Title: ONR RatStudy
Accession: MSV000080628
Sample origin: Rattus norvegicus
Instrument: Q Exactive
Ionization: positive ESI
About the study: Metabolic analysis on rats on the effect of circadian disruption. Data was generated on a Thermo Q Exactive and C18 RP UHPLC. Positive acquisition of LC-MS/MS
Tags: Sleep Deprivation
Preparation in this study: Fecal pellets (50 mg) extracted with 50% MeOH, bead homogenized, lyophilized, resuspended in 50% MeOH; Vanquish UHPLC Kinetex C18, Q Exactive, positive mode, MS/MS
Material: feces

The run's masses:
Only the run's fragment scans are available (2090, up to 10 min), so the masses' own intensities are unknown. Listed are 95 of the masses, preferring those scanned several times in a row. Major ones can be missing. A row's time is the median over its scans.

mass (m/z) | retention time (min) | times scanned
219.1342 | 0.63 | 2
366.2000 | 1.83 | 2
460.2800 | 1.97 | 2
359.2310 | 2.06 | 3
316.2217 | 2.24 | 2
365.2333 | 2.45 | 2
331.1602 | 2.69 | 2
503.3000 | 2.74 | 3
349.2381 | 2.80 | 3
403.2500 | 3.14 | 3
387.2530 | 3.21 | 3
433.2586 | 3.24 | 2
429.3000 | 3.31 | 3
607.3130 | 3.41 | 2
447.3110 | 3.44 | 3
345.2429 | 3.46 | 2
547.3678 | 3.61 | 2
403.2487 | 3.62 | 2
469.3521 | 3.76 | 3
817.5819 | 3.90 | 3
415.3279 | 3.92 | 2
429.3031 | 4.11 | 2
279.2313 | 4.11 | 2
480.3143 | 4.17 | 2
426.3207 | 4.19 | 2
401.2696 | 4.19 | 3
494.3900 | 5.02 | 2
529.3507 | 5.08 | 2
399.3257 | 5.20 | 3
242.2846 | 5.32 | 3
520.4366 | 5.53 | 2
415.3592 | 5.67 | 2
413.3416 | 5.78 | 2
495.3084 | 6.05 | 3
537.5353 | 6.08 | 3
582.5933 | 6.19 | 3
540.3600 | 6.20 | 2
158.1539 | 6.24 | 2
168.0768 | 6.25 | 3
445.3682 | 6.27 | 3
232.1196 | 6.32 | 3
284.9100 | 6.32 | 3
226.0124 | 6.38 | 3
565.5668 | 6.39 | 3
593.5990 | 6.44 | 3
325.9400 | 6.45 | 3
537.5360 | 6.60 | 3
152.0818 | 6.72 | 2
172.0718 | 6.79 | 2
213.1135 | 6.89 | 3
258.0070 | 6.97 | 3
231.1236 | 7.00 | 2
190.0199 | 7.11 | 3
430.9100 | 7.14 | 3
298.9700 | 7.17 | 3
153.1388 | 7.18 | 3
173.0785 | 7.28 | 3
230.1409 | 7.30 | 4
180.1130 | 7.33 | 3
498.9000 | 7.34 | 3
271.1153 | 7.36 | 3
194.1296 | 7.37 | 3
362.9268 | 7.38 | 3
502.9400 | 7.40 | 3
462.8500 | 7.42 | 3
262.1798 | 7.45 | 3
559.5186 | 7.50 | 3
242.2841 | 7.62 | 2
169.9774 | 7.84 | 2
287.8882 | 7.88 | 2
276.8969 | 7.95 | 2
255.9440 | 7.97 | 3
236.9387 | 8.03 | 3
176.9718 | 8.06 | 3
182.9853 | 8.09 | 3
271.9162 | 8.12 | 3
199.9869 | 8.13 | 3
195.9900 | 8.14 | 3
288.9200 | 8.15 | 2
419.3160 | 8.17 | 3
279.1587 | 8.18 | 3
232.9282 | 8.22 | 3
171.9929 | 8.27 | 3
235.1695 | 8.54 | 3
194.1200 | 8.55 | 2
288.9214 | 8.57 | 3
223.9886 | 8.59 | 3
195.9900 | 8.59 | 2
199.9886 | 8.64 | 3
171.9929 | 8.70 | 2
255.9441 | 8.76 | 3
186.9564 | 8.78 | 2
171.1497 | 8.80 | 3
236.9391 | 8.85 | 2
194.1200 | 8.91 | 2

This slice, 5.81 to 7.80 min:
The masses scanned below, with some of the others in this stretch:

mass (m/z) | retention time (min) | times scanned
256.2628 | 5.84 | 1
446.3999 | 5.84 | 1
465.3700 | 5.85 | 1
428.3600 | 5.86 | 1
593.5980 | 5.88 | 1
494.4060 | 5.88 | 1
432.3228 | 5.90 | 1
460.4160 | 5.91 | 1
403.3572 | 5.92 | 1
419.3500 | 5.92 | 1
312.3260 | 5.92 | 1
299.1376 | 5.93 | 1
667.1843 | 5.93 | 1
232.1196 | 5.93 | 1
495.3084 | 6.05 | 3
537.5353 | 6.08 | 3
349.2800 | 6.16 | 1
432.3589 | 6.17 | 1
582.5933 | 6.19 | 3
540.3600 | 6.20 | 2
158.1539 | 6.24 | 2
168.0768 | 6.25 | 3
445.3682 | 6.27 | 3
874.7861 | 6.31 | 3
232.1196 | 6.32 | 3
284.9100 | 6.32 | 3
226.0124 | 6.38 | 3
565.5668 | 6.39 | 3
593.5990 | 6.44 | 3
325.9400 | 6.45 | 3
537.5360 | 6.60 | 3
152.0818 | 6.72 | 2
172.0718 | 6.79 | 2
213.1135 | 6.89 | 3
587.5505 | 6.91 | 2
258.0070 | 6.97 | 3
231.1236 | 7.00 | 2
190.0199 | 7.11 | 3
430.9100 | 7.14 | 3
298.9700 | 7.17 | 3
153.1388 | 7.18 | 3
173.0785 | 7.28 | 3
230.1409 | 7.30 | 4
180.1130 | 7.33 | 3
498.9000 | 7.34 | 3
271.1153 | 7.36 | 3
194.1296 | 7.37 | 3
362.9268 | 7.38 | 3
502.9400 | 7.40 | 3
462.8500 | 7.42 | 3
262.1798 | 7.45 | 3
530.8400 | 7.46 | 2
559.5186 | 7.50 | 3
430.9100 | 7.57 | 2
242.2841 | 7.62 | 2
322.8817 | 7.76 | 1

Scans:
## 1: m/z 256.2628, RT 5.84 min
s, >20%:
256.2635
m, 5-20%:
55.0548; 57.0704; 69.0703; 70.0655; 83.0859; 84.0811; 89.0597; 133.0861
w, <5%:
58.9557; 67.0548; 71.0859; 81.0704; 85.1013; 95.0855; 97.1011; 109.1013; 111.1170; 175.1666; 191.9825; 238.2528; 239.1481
C16H34NO+; most likely C16H33NO as [M+H]+. No structure assigned. (p = 0.70).
Fragment ions:
  256.2635 C16H34NO+ precursor
  238.2528 C16H32N+ (H2O lost)
  111.1170 C8H15+ (C8H19NO lost)
  109.1013 C8H13+
  97.1011 C7H13+ (C9H21NO lost)
  95.0855 C7H11+
  85.1013 C6H13+ (C10H21NO lost)
  84.0811 C5H10N+ (C11H24O lost)
  83.0859 C6H11+ (C10H23NO lost)
  81.0704 C6H9+
  71.0859 C5H11+ (C11H23NO lost)
  70.0655 C4H8N+ (C12H26O lost)
  69.0703 C5H9+ (C11H25NO lost)
  67.0548 C5H7+
  57.0704 C4H9+ (C12H25NO lost)
  55.0548 C4H7+

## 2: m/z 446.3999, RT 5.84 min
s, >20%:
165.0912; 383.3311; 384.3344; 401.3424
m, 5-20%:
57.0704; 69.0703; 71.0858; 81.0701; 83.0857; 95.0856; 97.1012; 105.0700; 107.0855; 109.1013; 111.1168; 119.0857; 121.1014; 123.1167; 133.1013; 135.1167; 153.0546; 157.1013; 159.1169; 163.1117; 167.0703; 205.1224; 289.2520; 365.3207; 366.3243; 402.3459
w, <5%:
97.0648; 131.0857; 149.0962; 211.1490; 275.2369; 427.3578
Mass differences fit C2H7N to 401.3424. Fragments with one fitting formula: 159.1169 C12H15+, 157.1013 C12H13+, 135.1167 C10H15+, 133.1013 C10H13+, 123.1167 C9H15+, 121.1014 C9H13+, 119.0857 C9H11+, 111.1168 C8H15+, 109.1013 C8H13+, 107.0855 C8H11+, 105.0700 C8H9+, 97.1012 C7H13+, 95.0856 C7H11+, 83.0857 C6H11+, 81.0701 C6H9+, 71.0858 C5H11+, 69.0703 C5H9+, 57.0704 C4H9+.

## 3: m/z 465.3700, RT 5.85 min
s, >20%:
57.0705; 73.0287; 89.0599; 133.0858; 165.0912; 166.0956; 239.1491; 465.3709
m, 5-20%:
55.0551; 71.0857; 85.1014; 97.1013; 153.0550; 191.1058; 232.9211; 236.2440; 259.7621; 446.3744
C30H50NaO2+; most likely C30H50O2 as [M+Na]+. No structure assigned. This ion alone may not settle the call. (p = 0.79).
Fragment ions:
  465.3709 C30H50NaO2+ precursor
  165.0912 C10H13O2+
  97.1013 C7H13+
  85.1014 C6H13+
  73.0287 C3H5O2+
  71.0857 C5H11+
  57.0705 C4H9+
  55.0551 C4H7+

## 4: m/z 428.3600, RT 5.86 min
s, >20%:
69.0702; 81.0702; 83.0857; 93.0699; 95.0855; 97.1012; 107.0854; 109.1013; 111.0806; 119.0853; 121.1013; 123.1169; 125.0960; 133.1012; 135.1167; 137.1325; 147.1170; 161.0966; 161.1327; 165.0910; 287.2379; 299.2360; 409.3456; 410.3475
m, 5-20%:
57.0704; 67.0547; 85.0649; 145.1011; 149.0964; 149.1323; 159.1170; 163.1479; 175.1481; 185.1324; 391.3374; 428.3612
Fragments with one fitting formula: 163.1479 C12H19+, 161.1327 C12H17+, 159.1170 C12H15+, 149.1323 C11H17+, 149.0964 C10H13O+, 147.1170 C11H15+, 145.1011 C11H13+, 137.1325 C10H17+, 135.1167 C10H15+, 133.1012 C10H13+, 123.1169 C9H15+, 121.1013 C9H13+, 119.0853 C9H11+, 111.0806 C7H11O+, 109.1013 C8H13+, 107.0854 C8H11+, 97.1012 C7H13+, 95.0855 C7H11+, 93.0699 C7H9+, 85.0649 C5H9O+, 83.0857 C6H11+, 81.0702 C6H9+, 69.0702 C5H9+, 67.0547 C5H7+, 57.0704 C4H9+.

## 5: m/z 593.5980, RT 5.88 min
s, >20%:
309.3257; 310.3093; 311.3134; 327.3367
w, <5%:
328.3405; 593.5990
The ion is C38H77N2O2+. (p = 1.00). Likely class: Fatty Acyls.
Fragment ions:
  593.5990 C38H77N2O2+ precursor
  327.3367 C20H43N2O+
  310.3093 C20H40NO+
  309.3257 C20H41N2+

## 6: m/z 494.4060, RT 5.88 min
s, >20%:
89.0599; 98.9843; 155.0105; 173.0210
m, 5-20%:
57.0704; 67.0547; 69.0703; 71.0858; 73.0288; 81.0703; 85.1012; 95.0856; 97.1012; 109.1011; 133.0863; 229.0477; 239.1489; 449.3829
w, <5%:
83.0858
The ion is C26H56NO7+. This scan alone may not settle the call. Some main peaks are unassigned, so the spectrum may be mixed.

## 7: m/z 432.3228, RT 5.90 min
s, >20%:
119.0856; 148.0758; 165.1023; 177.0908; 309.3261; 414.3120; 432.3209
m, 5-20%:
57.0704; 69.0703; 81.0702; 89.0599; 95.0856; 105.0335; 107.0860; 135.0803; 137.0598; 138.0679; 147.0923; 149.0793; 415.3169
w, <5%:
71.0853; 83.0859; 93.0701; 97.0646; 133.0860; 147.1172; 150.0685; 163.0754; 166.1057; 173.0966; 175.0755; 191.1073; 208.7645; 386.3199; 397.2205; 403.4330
Ion C25H42N3O3+; neutral C25H41N3O3, RDBE 7; structure open.
Fragment ions:
  432.3209 C25H42N3O3+ precursor
  414.3120 C25H40N3O2+ (H2O lost)
  177.0908 C11H13O2+
  175.0755 C11H11O2+
  165.1023 C9H13N2O+
  163.0754 C10H11O2+
  148.0758 C9H10NO+
  147.1172 C11H15+
  147.0923 C9H11N2+
  137.0598 C8H9O2+
  135.0803 C9H11O+
  119.0856 C9H11+
  107.0860 C8H11+
  105.0335 C7H5O+
  95.0856 C7H11+
  93.0701 C7H9+
  81.0702 C6H9+
  69.0703 C5H9+
  57.0704 C4H9+

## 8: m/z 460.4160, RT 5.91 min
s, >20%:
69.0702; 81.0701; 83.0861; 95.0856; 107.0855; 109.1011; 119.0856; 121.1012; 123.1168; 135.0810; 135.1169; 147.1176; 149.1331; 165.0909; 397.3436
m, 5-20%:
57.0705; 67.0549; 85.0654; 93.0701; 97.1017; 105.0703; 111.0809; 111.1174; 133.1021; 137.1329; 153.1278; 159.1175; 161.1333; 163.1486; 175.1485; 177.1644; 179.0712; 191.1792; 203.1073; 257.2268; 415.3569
Appears at about the same time as scan 3, and the two masses fit one molecule, C30H50O2, as [M+Na]+ there and [M+NH4]+ here. So this ion is probably C30H54NO2+.
Fragment ions:
  415.3569 C28H47O2+ (C2H7N lost)
  257.2268 C19H29+
  203.1073 C13H15O2+
  191.1792 C14H23+
  177.1644 C13H21+
  175.1485 C13H19+
  165.0909 C10H13O2+
  163.1486 C12H19+
  161.1333 C12H17+
  159.1175 C12H15+
  153.1278 C10H17O+
  149.1331 C11H17+
  147.1176 C11H15+
  137.1329 C10H17+
  135.1169 C10H15+
  135.0810 C9H11O+
  133.1021 C10H13+
  123.1168 C9H15+
  121.1012 C9H13+
  119.0856 C9H11+
  111.1174 C8H15+
  111.0809 C7H11O+
  109.1011 C8H13+
  107.0855 C8H11+
  105.0703 C8H9+
  97.1017 C7H13+
  95.0856 C7H11+
  93.0701 C7H9+
  85.0654 C5H9O+
  83.0861 C6H11+
  81.0701 C6H9+
  69.0702 C5H9+
  67.0549 C5H7+
  57.0705 C4H9+

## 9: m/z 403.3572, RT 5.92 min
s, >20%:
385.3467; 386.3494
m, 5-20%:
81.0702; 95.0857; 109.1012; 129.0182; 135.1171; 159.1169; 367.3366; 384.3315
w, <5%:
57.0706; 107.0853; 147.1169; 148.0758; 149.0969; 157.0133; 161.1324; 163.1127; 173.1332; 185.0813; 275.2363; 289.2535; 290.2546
Ion formula probably C27H47O2+. (p = 0.76).
Structure candidates for C27H46O2 [M+H]+, most likely first:
  7alpha-Hydroxycholesterol, CC(C)CCCC(C)C1CCC2C3C(O)C=C4CC(O)CCC4(C)C3CCC12C, p=27%
  CC(C)CCCC(C)C1CCC2(O)C3CC=C4CC(O)CCC4(C)C3CCC12C, p=13%
  5Alpha-Cholestan-3Beta-Ol-6-One, CC(C)CCCC(C)C1CCC2C3CC(=O)C4CC(O)CCC4(C)C3CCC12C, p=8%
  CCCCCCCCC1CCC2C3CC(=O)C4CC(O)CCC4(C)C3CCC12C, p=5%
  5a-hydroxy-6-ketocholestane, CC(C)CCCC(C)C1CCC2C3CC(=O)C4(O)CCCCC4(C)C3CCC12C, p=3%
  something else, p=44%
Fragment ions:
  385.3467 C27H45O+ (H2O lost)
  367.3366 C27H43+ (2 H2O lost)
  289.2535 C20H33O+ (C7H14O lost)
  173.1332 C13H17+
  163.1127 C11H15O+
  159.1169 C12H15+
  135.1171 C10H15+
  109.1012 C8H13+
  95.0857 C7H11+
  81.0702 C6H9+

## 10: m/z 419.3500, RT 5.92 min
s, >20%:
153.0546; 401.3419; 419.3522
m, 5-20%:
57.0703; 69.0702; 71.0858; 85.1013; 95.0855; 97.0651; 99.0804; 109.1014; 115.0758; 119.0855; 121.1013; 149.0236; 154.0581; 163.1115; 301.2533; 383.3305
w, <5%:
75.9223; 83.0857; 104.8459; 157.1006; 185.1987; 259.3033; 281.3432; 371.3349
Ion formula probably C27H47O3+. May be an in-source fragment. (p = 0.62).
Fragment ions:
  419.3522 C27H47O3+ precursor
  401.3419 C27H45O2+ (H2O lost)
  383.3305 C27H43O+ (2 H2O lost)
  301.2533 C21H33O+ (C6H14O2 lost)
  163.1115 C11H15O+
  157.1006 C12H13+
  153.0546 C8H9O3+
  121.1013 C9H13+
  119.0855 C9H11+
  115.0758 C6H11O2+
  109.1014 C8H13+
  99.0804 C6H11O+
  97.0651 C6H9O+
  95.0855 C7H11+
  85.1013 C6H13+
  83.0857 C6H11+
  71.0858 C5H11+
  69.0702 C5H9+
  57.0703 C4H9+

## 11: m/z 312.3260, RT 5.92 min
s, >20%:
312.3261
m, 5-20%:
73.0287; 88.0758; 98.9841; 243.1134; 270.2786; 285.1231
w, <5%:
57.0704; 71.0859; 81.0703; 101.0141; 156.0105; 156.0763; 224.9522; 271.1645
Ion formula probably C20H42NO+.

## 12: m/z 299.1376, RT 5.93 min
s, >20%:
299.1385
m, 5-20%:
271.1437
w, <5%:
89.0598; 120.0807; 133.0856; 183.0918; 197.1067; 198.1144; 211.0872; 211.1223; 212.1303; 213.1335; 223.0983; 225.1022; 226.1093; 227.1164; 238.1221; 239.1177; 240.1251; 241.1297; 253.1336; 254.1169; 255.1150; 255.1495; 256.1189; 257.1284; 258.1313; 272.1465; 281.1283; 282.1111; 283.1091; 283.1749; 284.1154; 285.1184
C17H19N2O3+; most likely C17H18N2O3 as [M+H]+. No structure assigned. This scan alone may not settle the call. (p = 0.72).
Fragment ions:
  299.1385 C17H19N2O3+ precursor
  284.1154 C16H16N2O3+•
  283.1091 C16H15N2O3+ (CH4 lost)
  281.1283 C17H17N2O2+ (H2O lost)
  271.1437 C16H19N2O2+ (CO lost)
  257.1284 C15H17N2O2+ (C2H2O lost)
  255.1495 C16H19N2O+ (CO2 lost)
  254.1169 C16H16NO2+ (CH3NO lost)
  253.1336 C16H17N2O+ (CH2O2 lost)
  240.1251 C15H16N2O+•
  239.1177 C15H15N2O+ (C2H4O2 lost)
  238.1221 C16H16NO+ (CH3NO2 lost)
  226.1093 C14H14N2O+•
  225.1022 C14H13N2O+ (C3H6O2 lost)
  212.1303 C14H16N2+•
  211.1223 C14H15N2+ (C3H4O3 lost)
  211.0872 C13H11N2O+ (C4H8O2 lost)
  198.1144 C13H14N2+•
  197.1067 C13H13N2+ (C4H6O3 lost)
  183.0918 C12H11N2+ (C5H8O3 lost)

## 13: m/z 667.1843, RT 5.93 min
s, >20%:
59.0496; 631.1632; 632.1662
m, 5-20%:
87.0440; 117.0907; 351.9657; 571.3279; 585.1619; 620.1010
Mass differences fit 2 H2O to 631.1632. Fragments with one fitting formula: 87.0440 C4H7O2+, 59.0496 C3H7O+.

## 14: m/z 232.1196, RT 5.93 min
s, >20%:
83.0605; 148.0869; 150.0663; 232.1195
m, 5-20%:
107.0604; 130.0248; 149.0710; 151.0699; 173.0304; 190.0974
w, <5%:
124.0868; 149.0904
C11H14N5O+; most likely C11H13N5O as [M+H]+. No structure assigned. (p = 0.84).
Fragment ions:
  232.1195 C11H14N5O+ precursor
  190.0974 C10H12N3O+ (CH2N2 lost)
  150.0663 C7H8N3O+ (C4H6N2 lost)
  149.0710 C8H9N2O+ (C3H5N3 lost)
  148.0869 C8H10N3+ (C3H4N2O lost)
  107.0604 C6H7N2+ (C5H7N3O lost)
  83.0605 C4H7N2+ (C7H7N3O lost)

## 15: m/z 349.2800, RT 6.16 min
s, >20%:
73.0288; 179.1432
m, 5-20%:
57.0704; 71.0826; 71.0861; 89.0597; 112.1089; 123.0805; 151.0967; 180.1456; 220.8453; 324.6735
Tentative formulas, best first: C16H37N4O4+ 0.09. Fragments with one fitting formula: 89.0597 C4H9O2+, 73.0288 C3H5O2+, 71.0861 C5H11+, 57.0704 C4H9+.

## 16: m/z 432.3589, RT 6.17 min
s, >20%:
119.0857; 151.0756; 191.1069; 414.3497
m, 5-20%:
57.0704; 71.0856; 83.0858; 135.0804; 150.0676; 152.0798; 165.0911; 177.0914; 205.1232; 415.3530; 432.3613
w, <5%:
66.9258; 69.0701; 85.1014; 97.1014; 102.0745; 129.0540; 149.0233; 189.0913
C26H46N3O2+ fits the precursor's mass; [M+H]+ of C26H45N3O2. Structure not assigned.
Fragment ions:
  432.3613 C26H46N3O2+ precursor
  414.3497 C26H44N3O+ (H2O lost)
  205.1232 C13H17O2+
  191.1069 C12H15O2+
  177.0914 C11H13O2+
  165.0911 C10H13O2+
  151.0756 C9H11O2+
  150.0676 C9H10O2+•
  135.0804 C9H11O+
  119.0857 C9H11+
  85.1014 C6H13+
  83.0858 C6H11+
  71.0856 C5H11+
  69.0701 C5H9+
  57.0704 C4H9+

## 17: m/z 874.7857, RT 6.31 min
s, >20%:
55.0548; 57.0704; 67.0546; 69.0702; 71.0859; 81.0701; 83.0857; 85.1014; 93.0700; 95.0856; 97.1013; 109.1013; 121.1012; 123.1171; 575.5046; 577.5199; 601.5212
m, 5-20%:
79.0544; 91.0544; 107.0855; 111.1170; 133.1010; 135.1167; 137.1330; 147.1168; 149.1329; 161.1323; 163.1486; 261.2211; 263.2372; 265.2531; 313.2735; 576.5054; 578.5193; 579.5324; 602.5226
[M+NH4]+ of TG 52:3, C55H100O6 (rule-based lipid annotation).
Fragment ions:
  601.5212 C39H69O4+
  579.5324 C37H71O4+
  577.5199 C37H69O4+
  575.5046 C37H67O4+
  313.2735 C19H37O3+
  265.2531 C18H33O+
  263.2372 C18H31O+
  261.2211 C18H29O+
  163.1486 C12H19+
  161.1323 C12H17+
  149.1329 C11H17+
  147.1168 C11H15+
  137.1330 C10H17+
  135.1167 C10H15+
  133.1010 C10H13+
  123.1171 C9H15+
  121.1012 C9H13+
  111.1170 C8H15+
  109.1013 C8H13+
  107.0855 C8H11+
  97.1013 C7H13+
  95.0856 C7H11+
  93.0700 C7H9+
  91.0544 C7H7+
  85.1014 C6H13+
  83.0857 C6H11+
  81.0701 C6H9+
  79.0544 C6H7+
  71.0859 C5H11+
  69.0702 C5H9+
  67.0546 C5H7+
  57.0704 C4H9+
  55.0548 C4H7+

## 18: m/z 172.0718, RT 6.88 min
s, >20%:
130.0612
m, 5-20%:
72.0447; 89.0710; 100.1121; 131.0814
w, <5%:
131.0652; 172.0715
C6H10N3O3+; most likely C6H9N3O3 as [M+H]+. No structure assigned. (p = 0.90).
Structure candidates for C6H9N3O3 [M+H]+, most likely first:
  1-[2-(nitromethylidene)imidazolidin-1-yl]ethanone, CC(=O)N1CCNC1=C[N+](=O)[O-], p=11%
  something else, p=89%
Fragment ions:
  172.0715 C6H10N3O3+ precursor
  130.0612 C4H8N3O2+ (C2H2O lost)
  89.0710 C3H9N2O+ (C3HNO2 lost)
  72.0447 C3H6NO+ (C3H4N2O2 lost)

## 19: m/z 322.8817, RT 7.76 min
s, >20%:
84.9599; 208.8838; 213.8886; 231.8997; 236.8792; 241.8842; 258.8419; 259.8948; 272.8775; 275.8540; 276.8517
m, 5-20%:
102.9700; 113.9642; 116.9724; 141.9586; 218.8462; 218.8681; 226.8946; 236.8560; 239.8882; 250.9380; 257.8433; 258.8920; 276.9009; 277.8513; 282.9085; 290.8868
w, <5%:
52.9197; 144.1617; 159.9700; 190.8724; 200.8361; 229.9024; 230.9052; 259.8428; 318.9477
Likely inorganic or metal-containing ion. (p = 0.80)

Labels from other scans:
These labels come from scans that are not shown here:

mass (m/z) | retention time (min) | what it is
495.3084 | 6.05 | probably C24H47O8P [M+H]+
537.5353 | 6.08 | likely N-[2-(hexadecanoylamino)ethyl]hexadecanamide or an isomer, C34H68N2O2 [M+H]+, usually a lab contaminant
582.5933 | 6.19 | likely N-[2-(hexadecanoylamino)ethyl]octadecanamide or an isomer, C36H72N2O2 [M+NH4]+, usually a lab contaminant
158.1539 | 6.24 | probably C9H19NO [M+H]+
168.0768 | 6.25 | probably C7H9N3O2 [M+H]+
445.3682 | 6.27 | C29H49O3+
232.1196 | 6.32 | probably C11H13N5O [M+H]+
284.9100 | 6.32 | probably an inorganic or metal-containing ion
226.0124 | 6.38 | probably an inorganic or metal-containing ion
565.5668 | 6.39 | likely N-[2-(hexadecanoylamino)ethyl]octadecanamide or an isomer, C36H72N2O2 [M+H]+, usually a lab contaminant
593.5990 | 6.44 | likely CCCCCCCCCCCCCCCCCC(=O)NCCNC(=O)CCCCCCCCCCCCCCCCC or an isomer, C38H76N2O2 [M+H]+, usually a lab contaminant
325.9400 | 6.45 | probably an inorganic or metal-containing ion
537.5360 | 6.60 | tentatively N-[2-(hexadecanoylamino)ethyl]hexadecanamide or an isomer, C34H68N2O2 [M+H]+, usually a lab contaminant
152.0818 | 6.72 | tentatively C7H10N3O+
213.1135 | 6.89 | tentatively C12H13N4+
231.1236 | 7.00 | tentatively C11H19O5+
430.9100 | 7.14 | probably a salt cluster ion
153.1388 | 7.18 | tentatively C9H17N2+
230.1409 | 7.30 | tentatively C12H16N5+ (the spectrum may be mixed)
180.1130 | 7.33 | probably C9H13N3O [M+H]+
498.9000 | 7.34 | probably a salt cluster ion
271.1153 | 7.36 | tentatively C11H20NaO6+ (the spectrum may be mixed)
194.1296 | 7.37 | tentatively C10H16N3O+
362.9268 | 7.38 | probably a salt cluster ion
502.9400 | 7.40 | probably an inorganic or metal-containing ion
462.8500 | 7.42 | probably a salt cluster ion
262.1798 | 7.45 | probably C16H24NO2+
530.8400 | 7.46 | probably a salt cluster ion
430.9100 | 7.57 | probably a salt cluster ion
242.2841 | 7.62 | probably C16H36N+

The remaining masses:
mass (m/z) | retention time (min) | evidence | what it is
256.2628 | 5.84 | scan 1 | probably C16H33NO [M+H]+
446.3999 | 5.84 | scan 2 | not assigned
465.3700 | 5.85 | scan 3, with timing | probably [M+Na]+ of the molecule that gives 460.4160 (C30H50O2)
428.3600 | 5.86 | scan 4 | not assigned
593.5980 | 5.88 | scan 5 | C38H77N2O2+
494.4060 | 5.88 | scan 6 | probably C26H56NO7+ (the spectrum may be mixed)
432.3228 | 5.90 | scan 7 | C25H42N3O3+
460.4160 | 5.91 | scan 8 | probably C30H50O2 [M+NH4]+
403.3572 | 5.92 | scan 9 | tentatively C27H47O2+
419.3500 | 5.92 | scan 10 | tentatively C27H47O3+
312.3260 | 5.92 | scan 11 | tentatively C20H42NO+
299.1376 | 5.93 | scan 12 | probably C17H18N2O3 [M+H]+
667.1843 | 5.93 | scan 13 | not assigned
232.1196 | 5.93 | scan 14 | probably C11H13N5O [M+H]+
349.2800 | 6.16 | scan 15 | not assigned
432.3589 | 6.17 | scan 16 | probably C26H45N3O2 [M+H]+
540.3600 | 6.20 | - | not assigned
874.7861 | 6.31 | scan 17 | TG 52:3, C55H100O6 [M+NH4]+
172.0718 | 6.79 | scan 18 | probably C6H9N3O3 [M+H]+
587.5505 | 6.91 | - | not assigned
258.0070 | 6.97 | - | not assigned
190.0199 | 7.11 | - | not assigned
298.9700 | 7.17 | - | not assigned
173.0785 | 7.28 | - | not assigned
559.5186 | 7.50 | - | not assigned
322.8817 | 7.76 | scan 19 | probably an inorganic or metal-containing ion

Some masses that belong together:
- At 5.91 min, 2 masses probably come from one molecule, C30H50O2: 460.4160 [M+NH4]+ and 465.3700 [M+Na]+.